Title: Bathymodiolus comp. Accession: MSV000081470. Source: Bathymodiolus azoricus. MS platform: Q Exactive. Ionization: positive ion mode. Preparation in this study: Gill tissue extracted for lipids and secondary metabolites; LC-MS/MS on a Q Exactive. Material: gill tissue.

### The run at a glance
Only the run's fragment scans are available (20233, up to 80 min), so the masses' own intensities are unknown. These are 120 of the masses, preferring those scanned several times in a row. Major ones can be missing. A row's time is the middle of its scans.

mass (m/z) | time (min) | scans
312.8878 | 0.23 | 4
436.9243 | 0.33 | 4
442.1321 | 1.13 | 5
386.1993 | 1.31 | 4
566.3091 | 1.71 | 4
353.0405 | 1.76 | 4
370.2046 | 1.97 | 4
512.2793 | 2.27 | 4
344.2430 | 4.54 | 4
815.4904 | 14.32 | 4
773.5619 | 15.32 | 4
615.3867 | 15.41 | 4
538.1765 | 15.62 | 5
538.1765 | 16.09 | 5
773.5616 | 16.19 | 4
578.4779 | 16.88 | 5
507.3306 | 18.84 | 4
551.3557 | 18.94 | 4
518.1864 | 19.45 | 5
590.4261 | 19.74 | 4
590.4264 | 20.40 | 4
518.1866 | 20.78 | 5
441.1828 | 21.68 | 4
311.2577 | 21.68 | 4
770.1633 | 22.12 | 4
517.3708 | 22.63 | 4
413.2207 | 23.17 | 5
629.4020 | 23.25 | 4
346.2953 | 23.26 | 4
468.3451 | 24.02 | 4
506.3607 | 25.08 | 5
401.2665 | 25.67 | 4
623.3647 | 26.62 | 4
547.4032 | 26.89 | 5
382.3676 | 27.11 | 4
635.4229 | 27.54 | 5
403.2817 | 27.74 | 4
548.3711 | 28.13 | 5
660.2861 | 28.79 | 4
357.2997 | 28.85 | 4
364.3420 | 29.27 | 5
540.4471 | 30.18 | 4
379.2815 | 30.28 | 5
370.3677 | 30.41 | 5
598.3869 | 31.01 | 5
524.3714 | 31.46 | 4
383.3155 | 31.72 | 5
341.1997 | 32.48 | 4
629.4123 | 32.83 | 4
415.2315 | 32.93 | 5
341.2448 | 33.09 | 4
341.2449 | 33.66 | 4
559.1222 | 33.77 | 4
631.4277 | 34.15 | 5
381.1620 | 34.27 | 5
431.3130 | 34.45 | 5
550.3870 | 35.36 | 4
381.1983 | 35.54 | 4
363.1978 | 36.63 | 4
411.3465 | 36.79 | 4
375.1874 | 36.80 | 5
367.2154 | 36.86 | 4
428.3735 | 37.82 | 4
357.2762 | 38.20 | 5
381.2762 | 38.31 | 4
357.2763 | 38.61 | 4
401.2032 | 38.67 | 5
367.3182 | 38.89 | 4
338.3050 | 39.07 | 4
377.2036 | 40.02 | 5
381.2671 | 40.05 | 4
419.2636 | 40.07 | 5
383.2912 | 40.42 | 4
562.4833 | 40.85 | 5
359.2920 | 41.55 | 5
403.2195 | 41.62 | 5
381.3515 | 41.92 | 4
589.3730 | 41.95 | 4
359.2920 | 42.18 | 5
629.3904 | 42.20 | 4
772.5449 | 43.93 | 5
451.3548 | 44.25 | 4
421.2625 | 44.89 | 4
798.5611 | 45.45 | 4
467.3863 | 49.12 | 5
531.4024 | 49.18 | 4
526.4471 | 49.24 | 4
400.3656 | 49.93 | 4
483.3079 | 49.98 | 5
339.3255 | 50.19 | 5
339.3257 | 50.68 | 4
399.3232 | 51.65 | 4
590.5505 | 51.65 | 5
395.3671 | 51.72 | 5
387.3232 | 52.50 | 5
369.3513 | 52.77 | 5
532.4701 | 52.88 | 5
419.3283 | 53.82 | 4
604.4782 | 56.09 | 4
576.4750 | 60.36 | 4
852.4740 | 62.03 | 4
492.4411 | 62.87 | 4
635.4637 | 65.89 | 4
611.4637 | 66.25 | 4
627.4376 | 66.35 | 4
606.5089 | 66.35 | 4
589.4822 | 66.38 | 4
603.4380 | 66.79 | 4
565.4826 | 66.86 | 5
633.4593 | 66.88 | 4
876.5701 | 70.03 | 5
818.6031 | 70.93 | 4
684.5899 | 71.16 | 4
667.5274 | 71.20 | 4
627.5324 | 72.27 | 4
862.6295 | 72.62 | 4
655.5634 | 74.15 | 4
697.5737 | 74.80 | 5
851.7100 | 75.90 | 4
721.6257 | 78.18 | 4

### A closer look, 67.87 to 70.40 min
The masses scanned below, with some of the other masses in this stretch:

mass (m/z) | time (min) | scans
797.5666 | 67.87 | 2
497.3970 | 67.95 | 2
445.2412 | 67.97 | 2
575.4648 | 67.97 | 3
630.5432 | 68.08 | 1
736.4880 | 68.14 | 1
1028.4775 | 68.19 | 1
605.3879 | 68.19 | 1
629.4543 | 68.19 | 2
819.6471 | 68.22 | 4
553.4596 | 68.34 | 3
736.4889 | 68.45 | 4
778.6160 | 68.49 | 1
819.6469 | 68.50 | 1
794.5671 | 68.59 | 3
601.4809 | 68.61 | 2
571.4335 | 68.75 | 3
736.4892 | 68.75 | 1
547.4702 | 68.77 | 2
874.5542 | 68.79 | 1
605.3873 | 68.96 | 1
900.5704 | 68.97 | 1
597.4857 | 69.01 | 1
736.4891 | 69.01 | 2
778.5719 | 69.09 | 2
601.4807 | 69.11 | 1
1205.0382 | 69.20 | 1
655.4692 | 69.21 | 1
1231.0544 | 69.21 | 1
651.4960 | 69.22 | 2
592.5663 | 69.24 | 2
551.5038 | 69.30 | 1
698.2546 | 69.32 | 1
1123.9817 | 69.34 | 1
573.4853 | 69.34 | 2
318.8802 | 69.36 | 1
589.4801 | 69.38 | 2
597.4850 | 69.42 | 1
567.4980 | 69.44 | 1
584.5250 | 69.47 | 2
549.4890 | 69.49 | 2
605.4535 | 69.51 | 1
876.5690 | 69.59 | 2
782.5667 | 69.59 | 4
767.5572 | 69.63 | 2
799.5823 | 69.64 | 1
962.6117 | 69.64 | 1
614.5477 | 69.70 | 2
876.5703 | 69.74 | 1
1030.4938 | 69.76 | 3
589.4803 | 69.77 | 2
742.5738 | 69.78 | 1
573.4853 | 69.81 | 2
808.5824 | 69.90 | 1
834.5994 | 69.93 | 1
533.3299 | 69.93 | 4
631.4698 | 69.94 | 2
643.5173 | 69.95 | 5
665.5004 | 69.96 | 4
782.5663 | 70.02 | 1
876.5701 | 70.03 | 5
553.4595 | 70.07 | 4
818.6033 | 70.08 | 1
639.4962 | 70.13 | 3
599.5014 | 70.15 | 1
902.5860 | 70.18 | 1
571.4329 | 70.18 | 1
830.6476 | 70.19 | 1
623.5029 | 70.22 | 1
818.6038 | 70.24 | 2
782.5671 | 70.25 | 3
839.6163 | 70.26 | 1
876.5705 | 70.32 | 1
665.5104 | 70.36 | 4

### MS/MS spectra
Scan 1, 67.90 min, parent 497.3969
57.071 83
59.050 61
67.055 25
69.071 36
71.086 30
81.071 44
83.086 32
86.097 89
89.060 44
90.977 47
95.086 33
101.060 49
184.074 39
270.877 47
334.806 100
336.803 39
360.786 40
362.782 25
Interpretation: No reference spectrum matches. No formula scored well. By mass alone: 101.060 C5H9O2+, 95.086 C7H11+, 89.060 C4H9O2+, 86.097 C5H12N+, 83.086 C6H11+, 81.071 C6H9+, 71.086 C5H11+, 69.071 C5H9+, 67.055 C5H7+. Commonly read as 89.060 (polyethylene glycol unit), though other structures fit.

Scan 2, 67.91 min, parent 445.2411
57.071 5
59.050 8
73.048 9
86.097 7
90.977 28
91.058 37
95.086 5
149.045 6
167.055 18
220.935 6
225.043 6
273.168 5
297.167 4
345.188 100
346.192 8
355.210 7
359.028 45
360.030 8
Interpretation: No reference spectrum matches. No formula scored well. By mass alone: 149.045 C5H9O5+, 95.086 C7H11+, 86.097 C5H12N+, 57.071 C4H9+.

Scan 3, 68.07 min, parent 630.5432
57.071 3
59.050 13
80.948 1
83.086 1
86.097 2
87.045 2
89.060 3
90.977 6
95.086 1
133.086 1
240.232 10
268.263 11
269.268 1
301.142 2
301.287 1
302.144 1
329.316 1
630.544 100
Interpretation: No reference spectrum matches. No formula scored well. By mass alone: 133.086 C6H13O3+, 95.086 C7H11+, 89.060 C4H9O2+, 87.045 C4H7O2+, 86.097 C5H12N+, 83.086 C6H11+, 57.071 C4H9+. Commonly read as 89.060 (polyethylene glycol unit), though other structures fit.

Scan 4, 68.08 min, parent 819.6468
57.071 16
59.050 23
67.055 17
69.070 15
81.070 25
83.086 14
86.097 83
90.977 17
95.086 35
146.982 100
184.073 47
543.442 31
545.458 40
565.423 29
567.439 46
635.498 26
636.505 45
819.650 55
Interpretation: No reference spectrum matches. No formula scored well. By mass alone: 95.086 C7H11+, 86.097 C5H12N+, 83.086 C6H11+, 81.070 C6H9+, 69.070 C5H9+, 67.055 C5H7+, 57.071 C4H9+.

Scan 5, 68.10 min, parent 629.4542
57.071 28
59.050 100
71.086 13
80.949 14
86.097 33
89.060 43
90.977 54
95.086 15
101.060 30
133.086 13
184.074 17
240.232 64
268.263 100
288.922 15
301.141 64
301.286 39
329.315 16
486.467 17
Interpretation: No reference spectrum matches. No formula scored well. By mass alone: 101.060 C5H9O2+, 95.086 C7H11+, 89.060 C4H9O2+, 86.097 C5H12N+, 71.086 C5H11+, 57.071 C4H9+. Commonly read as 89.060 (polyethylene glycol unit), though other structures fit.

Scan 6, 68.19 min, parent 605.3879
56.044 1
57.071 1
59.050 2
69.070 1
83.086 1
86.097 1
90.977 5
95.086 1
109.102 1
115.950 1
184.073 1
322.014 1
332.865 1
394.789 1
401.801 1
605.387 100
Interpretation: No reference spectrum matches. No formula scored well. By mass alone: 109.102 C8H13+, 95.086 C7H11+, 86.097 C5H12N+, 83.086 C6H11+, 69.070 C5H9+, 59.050 C3H7O+, 57.071 C4H9+.

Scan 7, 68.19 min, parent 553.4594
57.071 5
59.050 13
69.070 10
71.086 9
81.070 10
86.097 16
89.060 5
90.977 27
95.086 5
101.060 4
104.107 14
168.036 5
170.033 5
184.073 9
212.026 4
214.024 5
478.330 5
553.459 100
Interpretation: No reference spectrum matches. No formula scored well. By mass alone: 104.107 C5H14NO+, 101.060 C5H9O2+, 95.086 C7H11+, 89.060 C4H9O2+, 86.097 C5H12N+, 81.070 C6H9+, 71.086 C5H11+, 69.070 C5H9+, 59.050 C3H7O+, 57.071 C4H9+. Commonly read as 104.107 (choline), 89.060 (polyethylene glycol unit), though other structures fit.

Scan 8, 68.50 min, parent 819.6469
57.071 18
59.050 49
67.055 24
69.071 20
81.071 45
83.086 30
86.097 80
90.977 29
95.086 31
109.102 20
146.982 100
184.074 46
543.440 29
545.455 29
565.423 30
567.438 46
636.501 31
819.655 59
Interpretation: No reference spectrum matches. No formula scored well. By mass alone: 109.102 C8H13+, 95.086 C7H11+, 86.097 C5H12N+, 83.086 C6H11+, 81.071 C6H9+, 69.071 C5H9+, 57.071 C4H9+.

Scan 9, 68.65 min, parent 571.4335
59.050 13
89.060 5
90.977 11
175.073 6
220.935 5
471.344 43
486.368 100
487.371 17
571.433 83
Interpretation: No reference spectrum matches. No formula scored well. By mass alone: 89.060 C4H9O2+, 59.050 C3H7O+.

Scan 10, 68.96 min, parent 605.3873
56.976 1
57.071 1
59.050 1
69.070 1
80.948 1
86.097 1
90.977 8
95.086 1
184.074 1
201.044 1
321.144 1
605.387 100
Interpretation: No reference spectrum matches. No formula scored well. By mass alone: 95.086 C7H11+, 86.097 C5H12N+, 69.070 C5H9+, 59.050 C3H7O+, 57.071 C4H9+.

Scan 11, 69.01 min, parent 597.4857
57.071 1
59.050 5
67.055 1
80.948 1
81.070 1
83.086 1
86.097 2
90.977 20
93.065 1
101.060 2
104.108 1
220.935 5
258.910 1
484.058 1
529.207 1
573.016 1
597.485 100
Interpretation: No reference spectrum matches. No formula scored well. By mass alone: 104.108 C5H14NO+, 101.060 C5H9O2+, 86.097 C5H12N+, 81.070 C6H9+.

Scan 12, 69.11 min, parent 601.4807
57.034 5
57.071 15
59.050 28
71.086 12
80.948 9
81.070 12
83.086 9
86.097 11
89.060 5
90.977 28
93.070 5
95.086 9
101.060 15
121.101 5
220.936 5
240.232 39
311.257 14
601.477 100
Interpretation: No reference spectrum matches. No formula scored well. By mass alone: 121.101 C9H13+, 101.060 C5H9O2+, 95.086 C7H11+, 93.070 C7H9+, 89.060 C4H9O2+, 86.097 C5H12N+, 83.086 C6H11+, 81.070 C6H9+, 71.086 C5H11+, 57.071 C4H9+, 57.034 C3H5O+.

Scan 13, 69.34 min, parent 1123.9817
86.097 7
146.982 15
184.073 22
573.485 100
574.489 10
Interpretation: Tentative composition C70H132NaO8+. This ion alone may not settle the call. Some main peaks are unassigned, so the spectrum may be mixed.

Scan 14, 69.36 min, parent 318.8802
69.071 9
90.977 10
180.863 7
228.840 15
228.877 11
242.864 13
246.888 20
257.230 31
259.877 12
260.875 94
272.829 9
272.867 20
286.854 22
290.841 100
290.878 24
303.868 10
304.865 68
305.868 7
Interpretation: Likely inorganic or metal-containing ion. Estimated probability 0.80.

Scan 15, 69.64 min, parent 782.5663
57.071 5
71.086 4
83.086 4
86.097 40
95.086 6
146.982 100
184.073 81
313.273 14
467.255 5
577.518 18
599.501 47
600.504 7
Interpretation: Ion C42H82NNaO8P+, likely [M+Na]+ of C42H82NO8P; structure open. Estimated probability 0.72.
Annotated peaks: 57.071: C4H9+; 71.086: C5H11+; 83.086: C6H11+; 86.097: C5H12N+; 95.086: C7H11+; 146.982: C2H5NaO4P+; 467.255: C23H41NaO6P+; 577.518: C35H70NaO4+; 599.501: C37H68NaO4+ (C5H14NO4P lost)

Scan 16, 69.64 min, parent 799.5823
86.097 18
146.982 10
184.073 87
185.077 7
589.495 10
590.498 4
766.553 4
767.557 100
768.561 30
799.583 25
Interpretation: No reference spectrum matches. No formula scored well. Mass differences fit CH4O to 767.557. By mass alone: 86.097 C5H12N+.

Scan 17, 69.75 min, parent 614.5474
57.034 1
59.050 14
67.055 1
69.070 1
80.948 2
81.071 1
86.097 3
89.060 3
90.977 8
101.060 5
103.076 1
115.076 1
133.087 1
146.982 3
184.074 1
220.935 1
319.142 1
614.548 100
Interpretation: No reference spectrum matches. No formula scored well. By mass alone: 133.087 C6H13O3+, 115.076 C6H11O2+, 103.076 C5H11O2+, 101.060 C5H9O2+, 89.060 C4H9O2+, 86.097 C5H12N+, 69.070 C5H9+, 67.055 C5H7+, 57.034 C3H5O+. Commonly read as 89.060 (polyethylene glycol unit), though other structures fit.

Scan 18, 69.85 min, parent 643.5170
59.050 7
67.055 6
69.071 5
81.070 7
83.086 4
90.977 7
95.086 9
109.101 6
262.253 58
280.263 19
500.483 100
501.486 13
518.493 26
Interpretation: [M+H]+ of C36H71N2O5P; a weak lead is CCCCCCCCCC=CCCC=CC(O)C(COP(=O)(O)CCN)NC(=O)CCCCCCCCCCCCCCC or something close to it. Estimated probability 0.52. Likely class: Sphingolipids.
Chance of each structure for C36H71N2O5P [M+H]+: 28% CCCCCCCCCC=CCCC=CC(O)C(COP(=O)(O)CCN)NC(=O)CCCCCCCCCCCCCCC; 72% none of these
Annotated peaks: 59.050: C3H7O+; 67.055: C5H7+; 69.071: C5H9+; 81.070: C6H9+; 83.086: C6H11+; 95.086: C7H11+; 109.101: C8H13+; 262.253: C18H32N+; 280.263: C18H34NO+; 500.483: C34H62NO+; 518.493: C34H64NO2+ (C2H8NO3P lost)

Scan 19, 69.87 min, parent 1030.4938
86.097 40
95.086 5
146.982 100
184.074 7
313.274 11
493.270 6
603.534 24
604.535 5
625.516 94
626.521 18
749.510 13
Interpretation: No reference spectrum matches. No formula scored well. By mass alone: 95.086 C7H11+, 86.097 C5H12N+.

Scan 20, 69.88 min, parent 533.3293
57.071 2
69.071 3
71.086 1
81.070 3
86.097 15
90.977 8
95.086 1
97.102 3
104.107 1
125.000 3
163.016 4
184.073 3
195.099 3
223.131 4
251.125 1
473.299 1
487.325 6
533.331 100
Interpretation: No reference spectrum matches. No formula scored well. Mass differences fit CH2O2 to 487.325. By mass alone: 104.107 C5H14NO+, 97.102 C7H13+, 95.086 C7H11+, 86.097 C5H12N+, 81.070 C6H9+, 69.071 C5H9+, 57.071 C4H9+.

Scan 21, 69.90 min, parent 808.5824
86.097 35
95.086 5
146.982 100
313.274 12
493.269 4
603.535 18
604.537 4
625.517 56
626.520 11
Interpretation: Ion C44H84NNaO8P+, likely [M+Na]+ of C44H84NO8P; structure open. Estimated probability 0.70. Likely class: Glycerophospholipids.
Annotated peaks: 86.097: C5H12N+; 95.086: C7H11+; 146.982: C2H5NaO4P+; 313.274: C19H37O3+; 493.269: C25H43NaO6P+

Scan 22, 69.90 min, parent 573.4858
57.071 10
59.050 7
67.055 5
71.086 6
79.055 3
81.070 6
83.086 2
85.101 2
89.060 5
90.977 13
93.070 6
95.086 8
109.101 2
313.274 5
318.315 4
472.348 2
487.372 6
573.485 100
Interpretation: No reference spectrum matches. No formula scored well. By mass alone: 109.101 C8H13+, 95.086 C7H11+, 93.070 C7H9+, 89.060 C4H9O2+, 85.101 C6H13+, 83.086 C6H11+, 81.070 C6H9+, 79.055 C6H7+, 71.086 C5H11+, 67.055 C5H7+, 59.050 C3H7O+. Commonly read as 89.060 (polyethylene glycol unit), though other structures fit.

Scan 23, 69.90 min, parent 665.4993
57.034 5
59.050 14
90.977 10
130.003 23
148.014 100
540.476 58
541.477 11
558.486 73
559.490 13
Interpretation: Ion C36H71N2NaO5P+, likely [M+Na]+ of C36H71N2O5P; structure open. This ion alone may not settle the call. Estimated probability 0.82.
Annotated peaks: 57.034: C3H5O+; 59.050: C3H7O+; 148.014: C2H8NNaO3P+; 540.476: C34H63NNaO2+ (C2H8NO3P lost)

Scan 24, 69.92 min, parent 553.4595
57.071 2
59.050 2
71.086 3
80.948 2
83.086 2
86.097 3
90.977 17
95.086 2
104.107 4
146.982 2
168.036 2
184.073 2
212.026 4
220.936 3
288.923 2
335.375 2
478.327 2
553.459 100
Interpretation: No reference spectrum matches. No formula scored well. By mass alone: 104.107 C5H14NO+, 95.086 C7H11+, 86.097 C5H12N+, 83.086 C6H11+, 71.086 C5H11+, 59.050 C3H7O+. Commonly read as 104.107 (choline), though other structures fit.

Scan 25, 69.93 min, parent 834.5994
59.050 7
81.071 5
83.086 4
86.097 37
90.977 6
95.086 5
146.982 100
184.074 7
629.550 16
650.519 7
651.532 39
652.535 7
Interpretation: Ion C46H86NNaO8P+, likely [M+Na]+ of C46H86NO8P; structure open. Estimated probability 0.81. Likely class: Glycerophospholipids.
Annotated peaks: 59.050: C3H7O+; 81.071: C6H9+; 83.086: C6H11+; 86.097: C5H12N+; 95.086: C7H11+; 146.982: C2H5NaO4P+

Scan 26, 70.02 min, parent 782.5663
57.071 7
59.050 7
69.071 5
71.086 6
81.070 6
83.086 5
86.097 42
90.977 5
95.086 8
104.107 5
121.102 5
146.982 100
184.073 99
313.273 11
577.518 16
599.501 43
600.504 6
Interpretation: Ion formula C42H82NNaO8P+; adduct and structure open. Estimated probability 0.95. Likely class: Glycerophospholipids.
Annotated peaks: 57.071: C4H9+; 59.050: C3H7O+; 69.071: C5H9+; 71.086: C5H11+; 81.070: C6H9+; 83.086: C6H11+; 86.097: C5H12N+; 95.086: C7H11+; 104.107: C5H14NO+; 121.102: C9H13+; 146.982: C2H5NaO4P+; 577.518: C35H70NaO4+; 599.501: C37H68NaO4+ (C5H14NO4P lost)

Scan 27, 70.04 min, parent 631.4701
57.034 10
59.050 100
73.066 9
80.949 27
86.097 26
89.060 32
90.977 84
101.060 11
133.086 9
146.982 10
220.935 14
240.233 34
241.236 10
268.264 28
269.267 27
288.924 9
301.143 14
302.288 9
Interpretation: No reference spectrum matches. No formula scored well. By mass alone: 101.060 C5H9O2+, 89.060 C4H9O2+, 86.097 C5H12N+, 73.066 C4H9O+. Commonly read as 89.060 (polyethylene glycol unit), 86.097 (leucine or isoleucine immonium), though other structures fit.

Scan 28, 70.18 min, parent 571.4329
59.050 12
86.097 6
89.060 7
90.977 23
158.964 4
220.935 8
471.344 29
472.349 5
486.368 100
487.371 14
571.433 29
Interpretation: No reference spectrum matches. No formula scored well. By mass alone: 89.060 C4H9O2+, 86.097 C5H12N+.

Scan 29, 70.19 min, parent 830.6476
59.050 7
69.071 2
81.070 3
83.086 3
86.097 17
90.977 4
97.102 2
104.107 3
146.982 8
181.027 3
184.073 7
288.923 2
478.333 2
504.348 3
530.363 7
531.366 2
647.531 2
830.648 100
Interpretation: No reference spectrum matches. No formula scored well. By mass alone: 104.107 C5H14NO+, 97.102 C7H13+, 86.097 C5H12N+, 83.086 C6H11+, 81.070 C6H9+, 69.071 C5H9+. Commonly read as 104.107 (choline), though other structures fit.

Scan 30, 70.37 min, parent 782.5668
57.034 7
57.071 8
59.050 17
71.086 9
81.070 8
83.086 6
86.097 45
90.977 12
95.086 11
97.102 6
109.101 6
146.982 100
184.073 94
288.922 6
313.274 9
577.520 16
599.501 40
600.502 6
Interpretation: Ion formula C42H82NNaO8P+; adduct and structure open. Estimated probability 0.95. Likely class: Glycerophospholipids.
Annotated peaks: 57.034: C3H5O+; 57.071: C4H9+; 59.050: C3H7O+; 71.086: C5H11+; 81.070: C6H9+; 83.086: C6H11+; 86.097: C5H12N+; 95.086: C7H11+; 97.102: C7H13+; 109.101: C8H13+; 146.982: C2H5NaO4P+; 313.274: C19H37O3+; 599.501: C37H68NaO4+ (C5H14NO4P lost)

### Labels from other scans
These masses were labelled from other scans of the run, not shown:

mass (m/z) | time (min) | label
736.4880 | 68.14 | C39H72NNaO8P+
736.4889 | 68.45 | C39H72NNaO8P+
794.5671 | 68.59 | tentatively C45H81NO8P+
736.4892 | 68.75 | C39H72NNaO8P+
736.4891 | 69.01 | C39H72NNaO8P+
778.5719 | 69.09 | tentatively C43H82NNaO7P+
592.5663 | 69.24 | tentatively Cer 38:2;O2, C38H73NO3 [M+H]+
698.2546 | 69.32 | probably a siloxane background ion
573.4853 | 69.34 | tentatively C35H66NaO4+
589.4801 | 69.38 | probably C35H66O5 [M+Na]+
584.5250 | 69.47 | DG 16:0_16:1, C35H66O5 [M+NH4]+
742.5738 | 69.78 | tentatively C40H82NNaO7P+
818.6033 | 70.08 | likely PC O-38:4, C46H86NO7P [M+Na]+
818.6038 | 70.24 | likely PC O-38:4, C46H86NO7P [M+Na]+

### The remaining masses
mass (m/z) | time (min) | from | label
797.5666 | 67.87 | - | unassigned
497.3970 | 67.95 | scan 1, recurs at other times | unassigned (perhaps background, or a peak's tail)
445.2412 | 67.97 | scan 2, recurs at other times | unassigned (perhaps background, or a peak's tail)
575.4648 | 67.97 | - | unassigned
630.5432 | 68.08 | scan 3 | unassigned
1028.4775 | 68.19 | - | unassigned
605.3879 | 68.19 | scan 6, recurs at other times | unassigned (perhaps background, or a peak's tail)
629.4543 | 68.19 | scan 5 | unassigned
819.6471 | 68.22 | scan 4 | unassigned
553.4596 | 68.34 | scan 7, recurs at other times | unassigned (perhaps background, or a peak's tail)
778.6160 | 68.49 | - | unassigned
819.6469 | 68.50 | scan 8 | unassigned
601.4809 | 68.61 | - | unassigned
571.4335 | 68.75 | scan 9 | unassigned
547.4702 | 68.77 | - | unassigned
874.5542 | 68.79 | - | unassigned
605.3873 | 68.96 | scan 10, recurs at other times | unassigned (perhaps background, or a peak's tail)
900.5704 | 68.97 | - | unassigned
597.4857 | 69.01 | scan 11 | unassigned
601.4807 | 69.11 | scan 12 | unassigned
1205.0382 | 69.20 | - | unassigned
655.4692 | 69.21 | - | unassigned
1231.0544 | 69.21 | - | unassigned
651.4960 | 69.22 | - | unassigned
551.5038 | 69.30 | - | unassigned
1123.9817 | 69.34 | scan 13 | tentatively C70H132NaO8+ (the spectrum may be mixed)
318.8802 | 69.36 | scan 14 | probably an inorganic or metal-containing ion
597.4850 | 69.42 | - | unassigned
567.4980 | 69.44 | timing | probably [M+H]+ of the molecule that gives 584.5250 (DG 16:0_16:1)
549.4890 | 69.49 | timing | probably [M+H-H2O]+ of the molecule that gives 584.5250 (DG 16:0_16:1)
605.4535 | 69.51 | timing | probably [M+K]+ of the molecule that gives 584.5250 (DG 16:0_16:1)
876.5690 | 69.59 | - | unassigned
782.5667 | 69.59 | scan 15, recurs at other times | probably C42H82NO8P [M+Na]+ (perhaps background, or a peak's tail)
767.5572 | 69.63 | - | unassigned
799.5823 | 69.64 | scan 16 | unassigned
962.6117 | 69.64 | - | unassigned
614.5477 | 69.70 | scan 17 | unassigned
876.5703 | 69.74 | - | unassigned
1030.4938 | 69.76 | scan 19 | unassigned
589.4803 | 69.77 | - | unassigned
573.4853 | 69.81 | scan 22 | unassigned
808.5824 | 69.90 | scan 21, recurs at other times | probably C44H84NO8P [M+Na]+ (perhaps background, or a peak's tail)
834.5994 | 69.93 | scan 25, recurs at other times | probably C46H86NO8P [M+Na]+ (perhaps background, or a peak's tail)
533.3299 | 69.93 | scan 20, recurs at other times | unassigned (perhaps background, or a peak's tail)
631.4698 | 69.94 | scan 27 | unassigned
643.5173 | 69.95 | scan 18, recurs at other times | tentatively CCCCCCCCCC=CCCC=CC(O)C(COP(=O)(O)CCN)NC(=O)CCCCCCCCCCCCCCC or an isomer, C36H71N2O5P [M+H]+ (perhaps background, or a peak's tail)
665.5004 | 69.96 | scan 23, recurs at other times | probably C36H71N2O5P [M+Na]+ (perhaps background, or a peak's tail)
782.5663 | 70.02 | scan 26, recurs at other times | C42H82NNaO8P+ (perhaps background, or a peak's tail)
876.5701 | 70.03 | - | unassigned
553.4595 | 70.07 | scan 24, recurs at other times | unassigned (perhaps background, or a peak's tail)
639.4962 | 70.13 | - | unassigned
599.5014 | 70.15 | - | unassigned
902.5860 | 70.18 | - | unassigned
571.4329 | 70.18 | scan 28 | unassigned
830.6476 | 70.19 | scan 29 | unassigned
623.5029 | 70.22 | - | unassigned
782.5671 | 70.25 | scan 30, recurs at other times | C42H82NNaO8P+ (perhaps background, or a peak's tail)
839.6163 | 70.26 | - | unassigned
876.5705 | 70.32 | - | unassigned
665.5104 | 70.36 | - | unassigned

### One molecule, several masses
- At 69.47 min, 4 masses probably come from one molecule, DG 16:0_16:1 (C35H66O5): 584.5250 [M+NH4]+, 567.4980 [M+H]+, 605.4535 [M+K]+ and 549.4890 [M+H-H2O]+.